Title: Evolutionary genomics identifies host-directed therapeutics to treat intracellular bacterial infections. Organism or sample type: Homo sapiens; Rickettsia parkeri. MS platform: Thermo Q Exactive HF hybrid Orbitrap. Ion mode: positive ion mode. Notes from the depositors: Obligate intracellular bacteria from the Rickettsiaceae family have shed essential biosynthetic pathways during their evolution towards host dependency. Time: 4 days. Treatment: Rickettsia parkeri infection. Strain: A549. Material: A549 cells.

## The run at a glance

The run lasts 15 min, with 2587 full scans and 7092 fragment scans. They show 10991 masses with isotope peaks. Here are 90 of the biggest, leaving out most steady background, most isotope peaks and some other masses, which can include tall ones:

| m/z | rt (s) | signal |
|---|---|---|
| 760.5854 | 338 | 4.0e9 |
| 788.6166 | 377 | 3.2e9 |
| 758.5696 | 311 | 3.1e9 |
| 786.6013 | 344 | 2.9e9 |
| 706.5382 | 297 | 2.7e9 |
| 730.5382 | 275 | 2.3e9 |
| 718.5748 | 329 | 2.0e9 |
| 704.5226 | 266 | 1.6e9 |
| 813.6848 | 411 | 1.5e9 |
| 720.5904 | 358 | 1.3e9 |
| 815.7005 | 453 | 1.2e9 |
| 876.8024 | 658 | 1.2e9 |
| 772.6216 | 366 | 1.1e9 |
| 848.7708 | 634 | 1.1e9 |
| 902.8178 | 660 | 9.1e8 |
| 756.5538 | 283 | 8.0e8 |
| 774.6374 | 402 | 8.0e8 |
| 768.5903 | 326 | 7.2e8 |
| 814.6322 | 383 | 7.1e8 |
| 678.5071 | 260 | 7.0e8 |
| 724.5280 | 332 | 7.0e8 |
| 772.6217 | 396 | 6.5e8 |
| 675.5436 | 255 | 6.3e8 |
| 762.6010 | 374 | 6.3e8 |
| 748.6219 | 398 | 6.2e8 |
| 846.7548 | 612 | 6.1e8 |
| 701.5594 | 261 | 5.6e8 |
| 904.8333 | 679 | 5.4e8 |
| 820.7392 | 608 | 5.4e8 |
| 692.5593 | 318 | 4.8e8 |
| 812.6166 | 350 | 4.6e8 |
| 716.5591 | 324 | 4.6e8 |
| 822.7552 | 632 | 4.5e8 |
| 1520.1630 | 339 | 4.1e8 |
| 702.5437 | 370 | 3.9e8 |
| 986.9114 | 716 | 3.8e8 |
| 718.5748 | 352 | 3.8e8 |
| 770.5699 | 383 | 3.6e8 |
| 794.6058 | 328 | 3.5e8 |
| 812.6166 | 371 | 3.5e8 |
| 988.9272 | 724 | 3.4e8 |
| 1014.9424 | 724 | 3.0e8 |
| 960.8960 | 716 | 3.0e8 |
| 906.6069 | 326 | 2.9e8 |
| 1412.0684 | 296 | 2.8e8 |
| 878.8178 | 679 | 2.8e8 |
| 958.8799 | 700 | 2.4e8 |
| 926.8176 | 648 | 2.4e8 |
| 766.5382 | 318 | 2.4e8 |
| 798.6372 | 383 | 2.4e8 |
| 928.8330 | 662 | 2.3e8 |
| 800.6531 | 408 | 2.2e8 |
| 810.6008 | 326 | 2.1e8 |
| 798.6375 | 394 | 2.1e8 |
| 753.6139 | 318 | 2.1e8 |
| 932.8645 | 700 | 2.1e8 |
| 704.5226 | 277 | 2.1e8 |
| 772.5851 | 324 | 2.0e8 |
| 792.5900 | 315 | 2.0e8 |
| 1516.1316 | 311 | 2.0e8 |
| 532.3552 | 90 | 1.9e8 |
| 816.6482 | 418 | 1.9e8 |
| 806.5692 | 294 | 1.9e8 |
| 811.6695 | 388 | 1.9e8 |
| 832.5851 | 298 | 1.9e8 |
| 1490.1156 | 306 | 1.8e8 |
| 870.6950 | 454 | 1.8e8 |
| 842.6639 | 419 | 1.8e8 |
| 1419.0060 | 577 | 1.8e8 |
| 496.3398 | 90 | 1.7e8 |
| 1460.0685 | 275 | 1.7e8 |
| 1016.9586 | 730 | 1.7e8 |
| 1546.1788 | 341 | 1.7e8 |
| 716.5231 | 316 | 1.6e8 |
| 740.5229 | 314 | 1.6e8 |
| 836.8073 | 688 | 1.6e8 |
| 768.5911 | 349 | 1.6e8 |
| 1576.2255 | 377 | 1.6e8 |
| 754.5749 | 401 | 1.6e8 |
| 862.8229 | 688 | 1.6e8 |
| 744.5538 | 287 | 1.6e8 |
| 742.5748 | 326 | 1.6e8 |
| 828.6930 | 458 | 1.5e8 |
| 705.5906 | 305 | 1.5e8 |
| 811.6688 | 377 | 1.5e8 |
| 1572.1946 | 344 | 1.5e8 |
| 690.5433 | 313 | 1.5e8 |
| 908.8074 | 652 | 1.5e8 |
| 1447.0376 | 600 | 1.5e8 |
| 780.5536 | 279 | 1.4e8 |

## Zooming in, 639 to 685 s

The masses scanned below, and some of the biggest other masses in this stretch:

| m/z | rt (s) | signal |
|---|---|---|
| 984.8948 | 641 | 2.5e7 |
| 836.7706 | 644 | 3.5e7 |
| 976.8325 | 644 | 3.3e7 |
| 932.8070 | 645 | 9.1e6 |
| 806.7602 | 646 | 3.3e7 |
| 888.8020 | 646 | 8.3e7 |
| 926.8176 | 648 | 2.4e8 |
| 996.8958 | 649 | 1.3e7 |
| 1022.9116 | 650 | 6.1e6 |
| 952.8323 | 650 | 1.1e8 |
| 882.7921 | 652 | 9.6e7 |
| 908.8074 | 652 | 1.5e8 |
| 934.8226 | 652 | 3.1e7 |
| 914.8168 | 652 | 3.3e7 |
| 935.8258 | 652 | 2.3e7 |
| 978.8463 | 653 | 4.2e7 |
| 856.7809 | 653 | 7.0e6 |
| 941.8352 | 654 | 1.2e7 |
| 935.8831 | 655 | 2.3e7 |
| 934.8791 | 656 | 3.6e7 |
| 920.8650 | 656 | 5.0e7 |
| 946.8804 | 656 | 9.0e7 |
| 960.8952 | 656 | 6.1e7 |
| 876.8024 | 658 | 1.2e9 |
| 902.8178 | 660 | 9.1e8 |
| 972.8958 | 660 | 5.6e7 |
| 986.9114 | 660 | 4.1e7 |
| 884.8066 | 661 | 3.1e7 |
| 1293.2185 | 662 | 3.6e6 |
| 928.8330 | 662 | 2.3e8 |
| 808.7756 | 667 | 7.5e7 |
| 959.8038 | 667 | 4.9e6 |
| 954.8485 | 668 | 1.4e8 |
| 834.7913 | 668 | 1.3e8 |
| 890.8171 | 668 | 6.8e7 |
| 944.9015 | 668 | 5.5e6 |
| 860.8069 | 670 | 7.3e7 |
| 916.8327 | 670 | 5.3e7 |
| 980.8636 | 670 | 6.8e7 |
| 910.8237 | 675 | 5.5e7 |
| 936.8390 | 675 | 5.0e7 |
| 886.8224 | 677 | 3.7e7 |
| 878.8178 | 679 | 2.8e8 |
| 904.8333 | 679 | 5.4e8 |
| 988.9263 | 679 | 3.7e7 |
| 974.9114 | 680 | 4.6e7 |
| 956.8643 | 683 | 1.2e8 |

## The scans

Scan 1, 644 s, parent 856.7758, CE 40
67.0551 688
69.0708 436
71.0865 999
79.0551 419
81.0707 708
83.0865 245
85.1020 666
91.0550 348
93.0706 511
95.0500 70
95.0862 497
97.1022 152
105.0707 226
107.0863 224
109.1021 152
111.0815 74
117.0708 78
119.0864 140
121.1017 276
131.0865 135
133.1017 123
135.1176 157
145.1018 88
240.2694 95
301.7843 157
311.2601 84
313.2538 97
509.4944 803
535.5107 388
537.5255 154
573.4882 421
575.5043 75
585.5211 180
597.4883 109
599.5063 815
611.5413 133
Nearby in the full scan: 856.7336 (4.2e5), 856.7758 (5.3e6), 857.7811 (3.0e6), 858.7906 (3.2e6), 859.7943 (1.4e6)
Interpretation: Ion C55H102NO5+, likely [M+NH4]+ of C55H98O5; structure open. A better scan would help confirm this.
Annotated peaks:
  67.0551 = C5H7+
  69.0708 = C5H9+
  71.0865 = C5H11+
  79.0551 = C6H7+
  81.0707 = C6H9+
  83.0865 = C6H11+
  85.1020 = C6H13+
  91.0550 = C7H7+
  93.0706 = C7H9+
  95.0500 = C6H7O+
  95.0862 = C7H11+
  97.1022 = C7H13+
  105.0707 = C8H9+
  107.0863 = C8H11+
  109.1021 = C8H13+
  111.0815 = C7H11O+
  117.0708 = C9H9+
  119.0864 = C9H11+
  121.1017 = C9H13+
  131.0865 = C10H11+
  133.1017 = C10H13+
  135.1176 = C10H15+
  145.1018 = C11H13+
  240.2694 = C16H34N+
  311.2601 = C19H35O3+
  313.2538 = C22H33O+
  509.4944 = C33H65O3+
  535.5107 = C35H67O3+
  599.5063 = C39H67O4+

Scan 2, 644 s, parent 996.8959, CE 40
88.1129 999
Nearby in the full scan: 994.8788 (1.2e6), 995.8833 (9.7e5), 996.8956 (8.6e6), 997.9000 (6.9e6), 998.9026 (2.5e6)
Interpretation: Best ion formula, uncertain: C64H118NO6+.

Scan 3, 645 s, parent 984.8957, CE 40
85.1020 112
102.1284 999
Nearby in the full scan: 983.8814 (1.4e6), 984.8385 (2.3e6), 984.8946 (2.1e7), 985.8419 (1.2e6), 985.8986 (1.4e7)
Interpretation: Best ion formula, uncertain: C63H118NO6+.
Annotated peaks:
  85.1020 = C6H13+

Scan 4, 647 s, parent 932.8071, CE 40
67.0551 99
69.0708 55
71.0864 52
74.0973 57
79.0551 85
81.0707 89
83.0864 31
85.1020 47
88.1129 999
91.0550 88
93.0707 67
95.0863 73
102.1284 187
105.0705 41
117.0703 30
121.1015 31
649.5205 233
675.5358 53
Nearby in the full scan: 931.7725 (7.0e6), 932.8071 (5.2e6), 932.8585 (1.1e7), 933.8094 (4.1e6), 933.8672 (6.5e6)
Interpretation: Best ion formula, uncertain: C61H106NO5+. The spectrum may be mixed.
Annotated peaks:
  67.0551 = C5H7+
  69.0708 = C5H9+
  71.0864 = C5H11+
  79.0551 = C6H7+
  81.0707 = C6H9+
  85.1020 = C6H13+
  91.0550 = C7H7+
  93.0707 = C7H9+
  95.0863 = C7H11+
  105.0705 = C8H9+

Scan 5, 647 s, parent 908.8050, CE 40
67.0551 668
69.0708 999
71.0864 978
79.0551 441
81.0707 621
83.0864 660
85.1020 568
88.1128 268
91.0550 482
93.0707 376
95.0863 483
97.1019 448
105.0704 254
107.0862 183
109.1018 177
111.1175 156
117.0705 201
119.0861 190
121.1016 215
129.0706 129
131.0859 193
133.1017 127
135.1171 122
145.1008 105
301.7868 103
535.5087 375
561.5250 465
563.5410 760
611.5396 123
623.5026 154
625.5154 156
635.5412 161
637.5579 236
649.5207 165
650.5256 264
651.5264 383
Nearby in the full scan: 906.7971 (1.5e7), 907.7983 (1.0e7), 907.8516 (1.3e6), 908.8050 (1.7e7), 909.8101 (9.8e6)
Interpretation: Best ion formula, uncertain: C59H106NO5+.
Annotated peaks:
  67.0551 = C5H7+
  69.0708 = C5H9+
  71.0864 = C5H11+
  79.0551 = C6H7+
  81.0707 = C6H9+
  83.0864 = C6H11+
  85.1020 = C6H13+
  91.0550 = C7H7+
  93.0707 = C7H9+
  95.0863 = C7H11+
  97.1019 = C7H13+
  105.0704 = C8H9+
  107.0862 = C8H11+
  109.1018 = C8H13+
  111.1175 = C8H15+
  117.0705 = C9H9+
  119.0861 = C9H11+
  121.1016 = C9H13+
  129.0706 = C10H9+
  131.0859 = C10H11+
  133.1017 = C10H13+
  135.1171 = C10H15+
  637.5579 = C43H73O3+
  651.5264 = C42H69NO4+•

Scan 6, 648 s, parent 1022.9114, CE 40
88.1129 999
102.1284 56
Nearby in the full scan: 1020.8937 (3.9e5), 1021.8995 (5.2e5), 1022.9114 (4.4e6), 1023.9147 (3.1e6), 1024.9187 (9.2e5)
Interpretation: Low-mass fragments fit 102.1284 C6H16N+, 88.1129 C5H14N+.

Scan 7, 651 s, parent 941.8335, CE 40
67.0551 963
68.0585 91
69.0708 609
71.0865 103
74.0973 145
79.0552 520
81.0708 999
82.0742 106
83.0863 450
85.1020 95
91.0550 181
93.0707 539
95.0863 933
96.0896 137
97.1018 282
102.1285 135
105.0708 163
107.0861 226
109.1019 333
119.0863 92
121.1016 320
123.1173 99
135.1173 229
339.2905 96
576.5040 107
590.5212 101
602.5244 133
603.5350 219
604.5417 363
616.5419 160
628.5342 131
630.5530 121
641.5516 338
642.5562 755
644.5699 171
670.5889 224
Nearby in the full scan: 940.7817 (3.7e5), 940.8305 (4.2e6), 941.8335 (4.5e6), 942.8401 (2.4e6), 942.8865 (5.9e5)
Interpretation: Best ion formula, uncertain: C60H110NO6+.

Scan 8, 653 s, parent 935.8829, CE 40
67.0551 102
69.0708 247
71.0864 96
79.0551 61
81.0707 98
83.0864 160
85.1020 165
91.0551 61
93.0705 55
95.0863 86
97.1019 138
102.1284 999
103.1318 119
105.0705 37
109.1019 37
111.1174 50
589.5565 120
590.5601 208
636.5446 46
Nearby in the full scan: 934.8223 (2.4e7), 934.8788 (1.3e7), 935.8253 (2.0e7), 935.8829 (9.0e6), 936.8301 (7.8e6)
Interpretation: Low-mass fragments fit 111.1174 C8H15+, 102.1284 C6H16N+, 97.1019 C7H13+, 95.0863 C7H11+, 93.0705 C7H9+, 91.0551 C7H7+, 85.1020 C6H13+, 83.0864 C6H11+, 81.0707 C6H9+, 79.0551 C6H7+, 71.0864 C5H11+, 69.0708 C5H9+, 67.0551 C5H7+. The spectrum may be mixed.

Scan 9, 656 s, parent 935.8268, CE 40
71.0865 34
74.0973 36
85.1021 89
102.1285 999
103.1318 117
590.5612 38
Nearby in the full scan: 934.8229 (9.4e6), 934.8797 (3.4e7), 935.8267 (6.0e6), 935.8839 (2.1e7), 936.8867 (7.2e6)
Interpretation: Best ion formula, uncertain: C61H108NO5+. What was isolated is the M+1 isotope of that ion. The spectrum may be mixed.

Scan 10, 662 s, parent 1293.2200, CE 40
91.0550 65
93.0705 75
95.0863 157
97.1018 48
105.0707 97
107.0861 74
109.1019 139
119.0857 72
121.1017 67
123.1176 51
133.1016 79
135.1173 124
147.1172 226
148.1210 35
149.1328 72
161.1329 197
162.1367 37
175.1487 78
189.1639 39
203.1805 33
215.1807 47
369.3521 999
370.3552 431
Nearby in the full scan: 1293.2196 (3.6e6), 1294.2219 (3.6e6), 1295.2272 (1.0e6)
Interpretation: Low-mass fragments fit 135.1173 C10H15+, 133.1016 C10H13+, 123.1176 C9H15+, 121.1017 C9H13+, 109.1019 C8H13+, 107.0861 C8H11+, 105.0707 C8H9+, 95.0863 C7H11+, 93.0705 C7H9+, 91.0550 C7H7+.

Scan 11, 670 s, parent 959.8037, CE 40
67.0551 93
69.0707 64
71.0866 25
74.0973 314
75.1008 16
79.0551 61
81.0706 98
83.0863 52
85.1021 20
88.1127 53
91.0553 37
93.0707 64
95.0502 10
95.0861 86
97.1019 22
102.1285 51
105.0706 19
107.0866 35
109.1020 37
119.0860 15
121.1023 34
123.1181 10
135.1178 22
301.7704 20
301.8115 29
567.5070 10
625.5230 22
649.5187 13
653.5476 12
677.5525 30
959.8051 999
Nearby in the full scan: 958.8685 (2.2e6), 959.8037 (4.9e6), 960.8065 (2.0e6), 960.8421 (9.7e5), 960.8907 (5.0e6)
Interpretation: Best ion formula, uncertain: C61H108NaO6+.
Annotated peaks:
  67.0551 = C5H7+
  69.0707 = C5H9+
  71.0866 = C5H11+
  79.0551 = C6H7+
  81.0706 = C6H9+
  83.0863 = C6H11+
  85.1021 = C6H13+
  91.0553 = C7H7+
  93.0707 = C7H9+
  95.0861 = C7H11+
  97.1019 = C7H13+
  105.0706 = C8H9+
  107.0866 = C8H11+
  109.1020 = C8H13+
  119.0860 = C9H11+
  121.1023 = C9H13+
  135.1178 = C10H15+
  649.5187 = C41H70NaO4+
  959.8051 = C61H108NaO6+ precursor

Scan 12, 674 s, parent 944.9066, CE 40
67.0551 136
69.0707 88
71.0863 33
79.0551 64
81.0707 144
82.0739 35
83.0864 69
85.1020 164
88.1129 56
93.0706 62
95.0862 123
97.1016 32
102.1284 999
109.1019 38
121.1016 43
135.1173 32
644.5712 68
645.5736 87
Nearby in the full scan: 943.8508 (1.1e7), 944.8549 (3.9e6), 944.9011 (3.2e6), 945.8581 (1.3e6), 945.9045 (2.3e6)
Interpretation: Low-mass fragments fit 102.1284 C6H16N+, 95.0862 C7H11+, 93.0706 C7H9+, 88.1129 C5H14N+, 85.1020 C6H13+, 83.0864 C6H11+, 81.0707 C6H9+, 79.0551 C6H7+, 69.0707 C5H9+, 67.0551 C5H7+. The spectrum may be mixed.

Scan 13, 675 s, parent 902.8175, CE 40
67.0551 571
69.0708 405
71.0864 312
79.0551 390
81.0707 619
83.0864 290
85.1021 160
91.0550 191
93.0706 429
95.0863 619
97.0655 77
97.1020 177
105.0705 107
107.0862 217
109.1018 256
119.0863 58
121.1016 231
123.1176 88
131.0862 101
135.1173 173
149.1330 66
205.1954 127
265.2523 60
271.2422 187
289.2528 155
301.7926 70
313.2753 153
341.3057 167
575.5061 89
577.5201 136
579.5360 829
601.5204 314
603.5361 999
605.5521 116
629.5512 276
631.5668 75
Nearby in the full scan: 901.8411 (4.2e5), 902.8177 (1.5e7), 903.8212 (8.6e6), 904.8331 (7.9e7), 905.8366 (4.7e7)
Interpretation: Lipid: TG 54:3 (C57H104O6, [M+NH4]+).
Annotated peaks:
  67.0551 = C5H7+
  69.0708 = C5H9+
  71.0864 = C5H11+
  79.0551 = C6H7+
  81.0707 = C6H9+
  83.0864 = C6H11+
  85.1021 = C6H13+
  91.0550 = C7H7+
  93.0706 = C7H9+
  95.0863 = C7H11+
  97.0655 = C6H9O+
  97.1020 = C7H13+
  105.0705 = C8H9+
  107.0862 = C8H11+
  109.1018 = C8H13+
  119.0863 = C9H11+
  121.1016 = C9H13+
  123.1176 = C9H15+
  131.0862 = C10H11+
  135.1173 = C10H15+
  149.1330 = C11H17+
  313.2753 = C19H37O3+
  575.5061 = C37H67O4+

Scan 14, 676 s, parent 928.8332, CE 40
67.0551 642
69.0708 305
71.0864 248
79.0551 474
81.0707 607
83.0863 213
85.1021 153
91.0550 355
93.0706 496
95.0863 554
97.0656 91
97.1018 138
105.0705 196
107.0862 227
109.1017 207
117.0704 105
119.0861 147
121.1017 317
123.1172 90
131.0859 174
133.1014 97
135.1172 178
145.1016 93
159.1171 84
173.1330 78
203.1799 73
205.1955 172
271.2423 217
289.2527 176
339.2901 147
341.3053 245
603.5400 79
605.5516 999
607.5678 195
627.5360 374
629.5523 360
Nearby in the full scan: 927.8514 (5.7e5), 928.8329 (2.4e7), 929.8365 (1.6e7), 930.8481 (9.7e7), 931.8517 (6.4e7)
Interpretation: triacylglycerol; TG 56:4; C59H106O6; [M+NH4]+.
Annotated peaks:
  67.0551 = C5H7+
  69.0708 = C5H9+
  71.0864 = C5H11+
  79.0551 = C6H7+
  81.0707 = C6H9+
  83.0863 = C6H11+
  85.1021 = C6H13+
  91.0550 = C7H7+
  93.0706 = C7H9+
  95.0863 = C7H11+
  97.0656 = C6H9O+
  97.1018 = C7H13+
  105.0705 = C8H9+
  107.0862 = C8H11+
  109.1017 = C8H13+
  117.0704 = C9H9+
  119.0861 = C9H11+
  121.1017 = C9H13+
  123.1172 = C9H15+
  131.0859 = C10H11+
  133.1014 = C10H13+
  135.1172 = C10H15+
  145.1016 = C11H13+
  159.1171 = C12H15+
  173.1330 = C13H17+
  203.1799 = C15H23+
  205.1955 = C15H25+
  603.5400 = C39H71O4+
  629.5523 = C41H73O4+

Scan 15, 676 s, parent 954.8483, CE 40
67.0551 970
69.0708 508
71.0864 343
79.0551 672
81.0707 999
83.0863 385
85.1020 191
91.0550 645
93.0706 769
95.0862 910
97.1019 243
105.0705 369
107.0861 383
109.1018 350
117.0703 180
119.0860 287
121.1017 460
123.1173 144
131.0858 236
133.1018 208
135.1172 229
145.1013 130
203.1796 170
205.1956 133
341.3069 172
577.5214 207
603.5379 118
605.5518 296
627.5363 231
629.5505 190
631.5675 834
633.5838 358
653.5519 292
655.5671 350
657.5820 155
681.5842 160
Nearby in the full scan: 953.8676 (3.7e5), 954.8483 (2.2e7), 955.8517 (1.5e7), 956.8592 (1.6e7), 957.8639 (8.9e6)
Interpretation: Lipid: TG 58:5 (C61H108O6, [M+NH4]+).
Annotated peaks:
  67.0551 = C5H7+
  69.0708 = C5H9+
  71.0864 = C5H11+
  79.0551 = C6H7+
  81.0707 = C6H9+
  83.0863 = C6H11+
  85.1020 = C6H13+
  91.0550 = C7H7+
  93.0706 = C7H9+
  95.0862 = C7H11+
  97.1019 = C7H13+
  105.0705 = C8H9+
  107.0861 = C8H11+
  109.1018 = C8H13+
  117.0703 = C9H9+
  119.0860 = C9H11+
  121.1017 = C9H13+
  123.1173 = C9H15+
  131.0858 = C10H11+
  133.1018 = C10H13+
  135.1172 = C10H15+
  145.1013 = C11H13+
  205.1956 = C15H25+
  341.3069 = C21H41O3+
  577.5214 = C37H69O4+
  603.5379 = C39H71O4+
  633.5838 = C41H77O4+
  681.5842 = C45H77O4+

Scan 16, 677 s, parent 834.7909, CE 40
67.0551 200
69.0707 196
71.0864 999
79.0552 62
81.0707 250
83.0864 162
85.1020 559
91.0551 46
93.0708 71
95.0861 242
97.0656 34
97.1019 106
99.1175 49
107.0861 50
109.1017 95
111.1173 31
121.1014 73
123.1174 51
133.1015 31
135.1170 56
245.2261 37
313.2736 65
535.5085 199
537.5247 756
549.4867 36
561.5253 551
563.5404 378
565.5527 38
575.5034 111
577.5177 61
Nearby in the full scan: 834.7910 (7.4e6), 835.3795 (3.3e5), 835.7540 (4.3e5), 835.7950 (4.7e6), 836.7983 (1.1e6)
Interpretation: Ion C53H104NO5+, likely [M+NH4]+ of C53H100O5; structure open.
Annotated peaks:
  67.0551 = C5H7+
  69.0707 = C5H9+
  71.0864 = C5H11+
  79.0552 = C6H7+
  81.0707 = C6H9+
  83.0864 = C6H11+
  85.1020 = C6H13+
  91.0551 = C7H7+
  93.0708 = C7H9+
  95.0861 = C7H11+
  97.1019 = C7H13+
  99.1175 = C7H15+
  107.0861 = C8H11+
  109.1017 = C8H13+
  121.1014 = C9H13+
  123.1174 = C9H15+
  135.1170 = C10H15+

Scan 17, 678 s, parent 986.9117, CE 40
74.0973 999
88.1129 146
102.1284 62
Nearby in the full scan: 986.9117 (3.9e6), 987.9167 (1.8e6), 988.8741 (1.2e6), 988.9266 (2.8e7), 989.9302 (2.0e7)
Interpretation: Composition C63H120NO6+; not identified further.

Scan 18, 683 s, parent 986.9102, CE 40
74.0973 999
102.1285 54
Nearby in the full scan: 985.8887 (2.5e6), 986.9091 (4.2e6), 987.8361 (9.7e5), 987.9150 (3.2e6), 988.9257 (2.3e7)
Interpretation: Composition C63H120NO6+; not identified further.

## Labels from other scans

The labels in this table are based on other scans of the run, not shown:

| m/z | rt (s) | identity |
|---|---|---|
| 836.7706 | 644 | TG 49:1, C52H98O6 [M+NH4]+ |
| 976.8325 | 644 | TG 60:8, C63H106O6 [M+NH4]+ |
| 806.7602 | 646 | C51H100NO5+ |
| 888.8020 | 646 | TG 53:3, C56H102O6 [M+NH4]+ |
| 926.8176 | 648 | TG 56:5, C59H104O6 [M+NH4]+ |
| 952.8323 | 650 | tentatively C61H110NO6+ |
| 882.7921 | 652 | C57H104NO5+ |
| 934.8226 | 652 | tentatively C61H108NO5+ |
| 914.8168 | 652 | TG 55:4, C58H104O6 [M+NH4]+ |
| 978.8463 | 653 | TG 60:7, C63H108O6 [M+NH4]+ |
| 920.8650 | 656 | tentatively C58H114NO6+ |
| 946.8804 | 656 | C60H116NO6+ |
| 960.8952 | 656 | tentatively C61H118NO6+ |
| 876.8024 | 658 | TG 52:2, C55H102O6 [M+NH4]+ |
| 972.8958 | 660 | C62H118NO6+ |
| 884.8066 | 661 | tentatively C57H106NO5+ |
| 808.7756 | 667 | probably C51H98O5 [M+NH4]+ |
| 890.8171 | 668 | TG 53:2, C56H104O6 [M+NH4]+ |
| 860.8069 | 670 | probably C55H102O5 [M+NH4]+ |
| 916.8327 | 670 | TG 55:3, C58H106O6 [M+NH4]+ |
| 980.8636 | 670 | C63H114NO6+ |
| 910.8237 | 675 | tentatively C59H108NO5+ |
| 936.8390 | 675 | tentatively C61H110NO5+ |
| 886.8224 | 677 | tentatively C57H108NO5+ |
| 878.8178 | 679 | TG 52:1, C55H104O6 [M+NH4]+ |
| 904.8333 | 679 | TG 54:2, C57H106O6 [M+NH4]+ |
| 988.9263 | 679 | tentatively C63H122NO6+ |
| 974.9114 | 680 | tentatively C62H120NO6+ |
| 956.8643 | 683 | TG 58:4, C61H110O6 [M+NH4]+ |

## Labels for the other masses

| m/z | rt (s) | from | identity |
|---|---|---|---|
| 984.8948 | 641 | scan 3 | tentatively C63H118NO6+ |
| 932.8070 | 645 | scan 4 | tentatively C61H106NO5+ (the spectrum may be mixed) |
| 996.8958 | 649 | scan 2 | tentatively C64H118NO6+ |
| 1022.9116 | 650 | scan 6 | unknown |
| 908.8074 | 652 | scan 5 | tentatively C59H106NO5+ |
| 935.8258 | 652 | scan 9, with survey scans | probably an isotope peak of 934.8226 |
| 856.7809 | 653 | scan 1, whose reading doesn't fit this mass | unknown |
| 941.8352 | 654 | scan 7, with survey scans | probably an isotope peak of 940.8331 |
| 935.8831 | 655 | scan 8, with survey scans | probably an isotope peak of 934.8791 |
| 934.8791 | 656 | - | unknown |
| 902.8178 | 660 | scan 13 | TG 54:3, C57H104O6 [M+NH4]+ |
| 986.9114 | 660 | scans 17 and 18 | C63H120NO6+ |
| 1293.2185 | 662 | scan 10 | unknown |
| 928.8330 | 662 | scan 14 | TG 56:4, C59H106O6 [M+NH4]+ |
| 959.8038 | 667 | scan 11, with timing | probably [M+Na]+ of the molecule that gives 954.8485 (TG 58:5) |
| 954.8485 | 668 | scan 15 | TG 58:5, C61H108O6 [M+NH4]+ |
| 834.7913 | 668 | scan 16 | probably C53H100O5 [M+NH4]+ |
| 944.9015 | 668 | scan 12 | unknown |

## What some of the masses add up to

- At 668 s, 2 masses probably come from one molecule, TG 58:5 (C61H108O6): 954.8485 [M+NH4]+ and 959.8038 [M+Na]+.